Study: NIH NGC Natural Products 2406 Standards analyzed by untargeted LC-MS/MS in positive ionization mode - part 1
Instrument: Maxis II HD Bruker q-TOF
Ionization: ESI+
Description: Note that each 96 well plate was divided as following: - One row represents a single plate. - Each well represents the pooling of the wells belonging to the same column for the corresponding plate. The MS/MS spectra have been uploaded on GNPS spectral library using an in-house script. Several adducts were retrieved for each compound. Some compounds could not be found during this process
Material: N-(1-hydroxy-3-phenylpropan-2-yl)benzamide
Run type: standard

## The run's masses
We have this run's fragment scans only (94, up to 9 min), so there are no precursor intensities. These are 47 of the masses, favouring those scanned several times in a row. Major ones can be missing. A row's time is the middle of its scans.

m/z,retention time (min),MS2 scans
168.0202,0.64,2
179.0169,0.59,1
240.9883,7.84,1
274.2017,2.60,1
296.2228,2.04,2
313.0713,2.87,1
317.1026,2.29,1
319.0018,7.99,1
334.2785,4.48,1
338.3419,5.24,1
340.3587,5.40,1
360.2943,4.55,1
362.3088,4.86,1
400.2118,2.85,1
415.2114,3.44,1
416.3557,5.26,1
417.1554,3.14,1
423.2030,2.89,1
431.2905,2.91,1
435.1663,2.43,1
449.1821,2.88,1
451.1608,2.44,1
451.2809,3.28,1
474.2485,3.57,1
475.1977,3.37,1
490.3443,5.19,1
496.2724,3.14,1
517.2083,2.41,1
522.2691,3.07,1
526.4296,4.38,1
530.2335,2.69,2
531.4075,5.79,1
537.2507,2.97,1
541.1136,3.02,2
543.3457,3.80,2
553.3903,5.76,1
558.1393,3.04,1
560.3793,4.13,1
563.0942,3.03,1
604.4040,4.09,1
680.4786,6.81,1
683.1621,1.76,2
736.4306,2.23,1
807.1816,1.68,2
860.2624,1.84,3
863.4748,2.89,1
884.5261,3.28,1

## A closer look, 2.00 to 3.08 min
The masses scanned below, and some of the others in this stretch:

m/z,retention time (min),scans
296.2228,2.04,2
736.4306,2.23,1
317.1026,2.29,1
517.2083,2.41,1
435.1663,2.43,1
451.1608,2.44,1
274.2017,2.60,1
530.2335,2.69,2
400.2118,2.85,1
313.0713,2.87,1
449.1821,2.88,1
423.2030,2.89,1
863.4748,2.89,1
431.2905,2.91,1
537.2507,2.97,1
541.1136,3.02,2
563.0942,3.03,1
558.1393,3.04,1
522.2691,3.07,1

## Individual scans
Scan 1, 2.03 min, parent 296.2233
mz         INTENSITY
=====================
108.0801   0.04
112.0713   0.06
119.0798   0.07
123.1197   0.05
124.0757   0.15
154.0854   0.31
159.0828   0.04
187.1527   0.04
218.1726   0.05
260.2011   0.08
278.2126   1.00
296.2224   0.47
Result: Ion formula probably C17H30NO3+. (p = 0.86).
Fragment ions:
m/z 108.0801 C7H10N+
m/z 124.0757 C7H10NO+
m/z 154.0854 C8H12NO2+
m/z 218.1726 C11H24NO3+ (loss of C6H6)
m/z 260.2011 C17H26NO+ (loss of 2 H2O)
m/z 278.2126 C17H28NO2+ (loss of H2O)
m/z 296.2224 C17H30NO3+ precursor

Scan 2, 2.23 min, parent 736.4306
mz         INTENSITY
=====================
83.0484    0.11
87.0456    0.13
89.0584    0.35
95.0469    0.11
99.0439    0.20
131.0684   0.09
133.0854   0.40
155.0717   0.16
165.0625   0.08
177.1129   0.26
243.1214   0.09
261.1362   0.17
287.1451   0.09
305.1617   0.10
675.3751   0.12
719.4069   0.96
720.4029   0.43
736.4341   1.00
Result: Ion formula probably C32H66NO17+. (p = 0.56).
Fragment ions:
m/z 83.0484 C5H7O+
m/z 87.0456 C4H7O2+
m/z 89.0584 C4H9O2+
m/z 99.0439 C5H7O2+
m/z 131.0684 C6H11O3+
m/z 133.0854 C6H13O3+
m/z 155.0717 C8H11O3+
m/z 177.1129 C8H17O4+
m/z 243.1214 C12H19O5+
m/z 287.1451 C21H19O+
m/z 305.1617 C14H25O7+
m/z 675.3751 C30H59O16+ (loss of C2H7NO)
m/z 719.4069 C32H63O17+ (loss of NH3)
m/z 720.4029 C31H62NO17+ (loss of CH4)
m/z 736.4341 C32H66NO17+ precursor

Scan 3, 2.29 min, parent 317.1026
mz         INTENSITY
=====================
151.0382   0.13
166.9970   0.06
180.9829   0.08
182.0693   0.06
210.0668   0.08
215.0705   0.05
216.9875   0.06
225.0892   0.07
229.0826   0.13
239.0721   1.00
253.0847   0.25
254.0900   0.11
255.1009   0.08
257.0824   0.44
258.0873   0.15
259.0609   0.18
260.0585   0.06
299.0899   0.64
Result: C17H17O6+; most likely C17H16O6 as [M+H]+. No structure assigned. (p = 0.77).
Fragment ions:
m/z 151.0382 C8H7O3+
m/z 215.0705 C13H11O3+
m/z 225.0892 C15H13O2+ (loss of C2H4O4)
m/z 239.0721 C15H11O3+ (loss of C2H6O3)
m/z 253.0847 C16H13O3+ (loss of CH2O2 + H2O)
m/z 255.1009 C16H15O3+ (loss of CH2O3)
m/z 257.0824 C15H13O4+ (loss of C2H4O2)
m/z 259.0609 C14H11O5+ (loss of C3H6O)
m/z 299.0899 C17H15O5+ (loss of H2O)

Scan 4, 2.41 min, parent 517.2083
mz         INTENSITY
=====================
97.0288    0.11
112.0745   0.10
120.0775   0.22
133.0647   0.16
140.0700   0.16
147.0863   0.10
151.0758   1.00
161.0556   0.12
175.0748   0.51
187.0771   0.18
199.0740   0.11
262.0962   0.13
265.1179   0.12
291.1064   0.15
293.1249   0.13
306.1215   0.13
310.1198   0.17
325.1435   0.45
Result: Ion formula probably C27H33O10+. (p = 0.90).
Fragment ions:
m/z 97.0288 C5H5O2+
m/z 133.0647 C9H9O+
m/z 151.0758 C9H11O2+
m/z 175.0748 C11H11O2+
m/z 187.0771 C12H11O2+
m/z 199.0740 C13H11O2+
m/z 291.1064 C12H19O8+
m/z 293.1249 C12H21O8+
m/z 325.1435 C20H21O4+

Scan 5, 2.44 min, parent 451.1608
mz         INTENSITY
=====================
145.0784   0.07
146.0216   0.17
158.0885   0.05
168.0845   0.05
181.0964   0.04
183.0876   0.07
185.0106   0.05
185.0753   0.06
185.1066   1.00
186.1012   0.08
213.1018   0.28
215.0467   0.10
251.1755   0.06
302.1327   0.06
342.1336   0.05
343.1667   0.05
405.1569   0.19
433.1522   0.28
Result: Tentatively CC1(C)C(=O)N2c3ccccc3C(O)(CC(C(=O)O)n3cnc4ccccc4c3=O)C2N1O (C23H22N4O6, [M+H]+). This scan alone may not settle the call. (p = 0.58).
Possible structures for C23H22N4O6 [M+H]+ (probability):
CC1(C)C(=O)N2c3ccccc3C(O)(CC(C(=O)O)n3cnc4ccccc4c3=O)C2N1O: 58%
other: 42%
Fragment ions:
m/z 181.0964 C9H13N2O2+
m/z 185.0753 C4H13N2O6+
m/z 185.1066 C12H13N2+
m/z 186.1012 C11H12N3+
m/z 213.1018 C13H13N2O+
m/z 342.1336 C19H20NO5+
m/z 405.1569 C22H21N4O4+ (loss of CH2O2)
m/z 433.1522 C23H21N4O5+ (loss of H2O)

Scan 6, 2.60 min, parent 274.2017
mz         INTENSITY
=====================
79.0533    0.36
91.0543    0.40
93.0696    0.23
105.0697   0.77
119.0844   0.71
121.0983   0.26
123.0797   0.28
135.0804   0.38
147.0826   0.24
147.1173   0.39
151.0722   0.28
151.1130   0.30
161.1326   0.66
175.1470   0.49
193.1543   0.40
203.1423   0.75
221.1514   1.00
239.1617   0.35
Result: Ion formula probably C14H28NO4+. (p = 0.88).
Fragment ions:
m/z 79.0533 C6H7+
m/z 91.0543 C7H7+
m/z 93.0696 C7H9+
m/z 105.0697 C8H9+
m/z 119.0844 C9H11+
m/z 123.0797 C8H11O+
m/z 135.0804 C9H11O+
m/z 147.1173 C11H15+
m/z 161.1326 C12H17+
m/z 175.1470 C13H19+
m/z 203.1423 C14H19O+
m/z 221.1514 C14H21O2+ (loss of 2 H2O + NH3)
m/z 239.1617 C14H23O3+ (loss of H2O + NH3)

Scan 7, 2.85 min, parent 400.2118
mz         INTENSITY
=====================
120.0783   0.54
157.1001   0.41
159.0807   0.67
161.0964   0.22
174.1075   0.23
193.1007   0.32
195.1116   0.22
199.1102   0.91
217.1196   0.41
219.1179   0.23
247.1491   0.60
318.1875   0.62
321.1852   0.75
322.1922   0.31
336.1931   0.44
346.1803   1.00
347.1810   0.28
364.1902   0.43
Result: Ion formula probably C23H30NO5+. (p = 0.61).
Fragment ions:
m/z 157.1001 C12H13+
m/z 159.0807 C11H11O+
m/z 161.0964 C11H13O+
m/z 193.1007 C15H13+
m/z 199.1102 C14H15O+
m/z 219.1179 C17H15+
m/z 247.1491 C19H19+
m/z 318.1875 C22H24NO+
m/z 321.1852 C22H25O2+ (loss of CH5NO3)
m/z 346.1803 C23H24NO2+ (loss of 3 H2O)
m/z 364.1902 C23H26NO3+ (loss of 2 H2O)

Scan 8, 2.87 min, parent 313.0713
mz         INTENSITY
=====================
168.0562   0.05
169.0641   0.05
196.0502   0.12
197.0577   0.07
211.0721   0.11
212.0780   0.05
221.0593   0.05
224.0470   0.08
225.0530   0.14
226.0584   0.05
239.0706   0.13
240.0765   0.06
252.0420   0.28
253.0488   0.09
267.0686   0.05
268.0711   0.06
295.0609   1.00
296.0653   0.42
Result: C17H13O6+; most likely C17H12O6 as [M+H]+. No structure assigned. (p = 0.84).
Possible structures for C17H12O6 [M+H]+ (probability):
8-Hydroxy-3-methoxy-1-methylanthraquinone-2-carboxylic acid, COc1cc2c(c(C)c1C(=O)O)C(=O)c1c(O)cccc1C2=O: 21%
other: 79%
Fragment ions:
m/z 169.0641 C12H9O+
m/z 197.0577 C13H9O2+
m/z 221.0593 C15H9O2+ (loss of C2H4O4)
m/z 225.0530 C14H9O3+ (loss of C3H4O3)
m/z 239.0706 C15H11O3+ (loss of C2H2O3)
m/z 253.0488 C15H9O4+ (loss of C2H4O2)
m/z 295.0609 C17H11O5+ (loss of H2O)

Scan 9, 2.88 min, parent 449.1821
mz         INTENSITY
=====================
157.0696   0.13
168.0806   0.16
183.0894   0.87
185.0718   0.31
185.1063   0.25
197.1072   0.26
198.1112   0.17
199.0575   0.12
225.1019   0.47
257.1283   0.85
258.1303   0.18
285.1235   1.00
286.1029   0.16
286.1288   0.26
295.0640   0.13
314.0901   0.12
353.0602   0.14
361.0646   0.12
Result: Tentatively Tryptoquivaline P, COC(=O)C(CC1(O)c2ccccc2N2C(=O)C(C)(C)NC21)n1cnc2ccccc2c1=O (C24H24N4O5, [M+H]+). (p = 0.64). Class: Carboxylic acids and derivatives.
Possible structures for C24H24N4O5 [M+H]+ (probability):
Tryptoquivaline P, COC(=O)C(CC1(O)c2ccccc2N2C(=O)C(C)(C)NC21)n1cnc2ccccc2c1=O: 64%
other: 36%
Fragment ions:
m/z 168.0806 C12H10N+
m/z 185.0718 C11H9N2O+
m/z 185.1063 C12H13N2+
m/z 197.1072 C13H13N2+
m/z 225.1019 C14H13N2O+
m/z 257.1283 C15H17N2O2+
m/z 285.1235 C16H17N2O3+

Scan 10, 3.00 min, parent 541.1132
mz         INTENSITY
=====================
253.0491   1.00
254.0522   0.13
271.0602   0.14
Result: Ion formula C30H21O10+; adduct and structure open. (p = 0.92). Class: Flavonoids. This scan alone may not settle the call.
Fragment ions:
m/z 253.0491 C15H9O4+
m/z 271.0602 C15H11O5+

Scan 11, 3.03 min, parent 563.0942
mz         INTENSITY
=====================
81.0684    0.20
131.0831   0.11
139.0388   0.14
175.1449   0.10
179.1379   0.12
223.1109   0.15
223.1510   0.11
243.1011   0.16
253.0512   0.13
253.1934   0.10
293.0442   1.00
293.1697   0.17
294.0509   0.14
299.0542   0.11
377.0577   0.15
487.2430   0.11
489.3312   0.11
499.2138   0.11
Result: Ion formula probably C30H20NaO10+. (p = 0.61).
Fragment ions:
m/z 139.0388 C7H7O3+

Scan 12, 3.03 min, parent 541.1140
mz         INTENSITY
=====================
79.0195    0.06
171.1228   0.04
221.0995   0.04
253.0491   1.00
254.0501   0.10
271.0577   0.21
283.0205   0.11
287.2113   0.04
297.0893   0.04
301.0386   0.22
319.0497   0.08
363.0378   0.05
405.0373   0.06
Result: Ion formula C30H21O10+; adduct and structure open. (p = 0.96). Class: Flavonoids. This scan alone may not settle the call.
Fragment ions:
m/z 79.0195 C5H3O+
m/z 253.0491 C15H9O4+
m/z 271.0577 C15H11O5+
m/z 297.0893 C21H13O2+
m/z 363.0378 C16H11O10+

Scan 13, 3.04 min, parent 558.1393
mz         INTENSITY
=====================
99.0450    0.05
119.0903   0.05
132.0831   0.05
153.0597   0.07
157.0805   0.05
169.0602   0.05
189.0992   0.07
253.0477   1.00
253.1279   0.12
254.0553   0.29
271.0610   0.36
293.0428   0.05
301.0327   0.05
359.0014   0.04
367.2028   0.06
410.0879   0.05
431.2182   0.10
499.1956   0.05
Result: Ion formula probably C30H24NO10+. (p = 0.60).
Fragment ions:
m/z 99.0450 C5H7O2+
m/z 253.0477 C15H9O4+
m/z 271.0610 C15H11O5+
m/z 293.0428 C17H9O5+
m/z 301.0327 C15H9O7+
m/z 410.0879 C21H16NO8+

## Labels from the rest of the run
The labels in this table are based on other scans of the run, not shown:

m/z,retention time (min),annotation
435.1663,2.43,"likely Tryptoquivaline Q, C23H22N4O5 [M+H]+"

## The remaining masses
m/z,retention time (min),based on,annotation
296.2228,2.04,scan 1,tentatively C17H30NO3+
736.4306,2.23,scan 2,tentatively C32H66NO17+
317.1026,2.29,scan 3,probably C17H16O6 [M+H]+
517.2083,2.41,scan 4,tentatively C27H33O10+
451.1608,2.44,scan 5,"tentatively CC1(C)C(=O)N2c3ccccc3C(O)(CC(C(=O)O)n3cnc4ccccc4c3=O)C2N1O, C23H22N4O6 [M+H]+"
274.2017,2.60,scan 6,tentatively C14H28NO4+
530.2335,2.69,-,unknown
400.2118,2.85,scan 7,tentatively C23H30NO5+
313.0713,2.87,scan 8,probably C17H12O6 [M+H]+
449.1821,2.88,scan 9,"tentatively Tryptoquivaline P, C24H24N4O5 [M+H]+"
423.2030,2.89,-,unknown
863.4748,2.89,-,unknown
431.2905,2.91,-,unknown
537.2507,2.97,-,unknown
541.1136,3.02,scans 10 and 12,probably C30H21O10+
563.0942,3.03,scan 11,tentatively C30H20NaO10+
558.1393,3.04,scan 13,tentatively C30H24NO10+
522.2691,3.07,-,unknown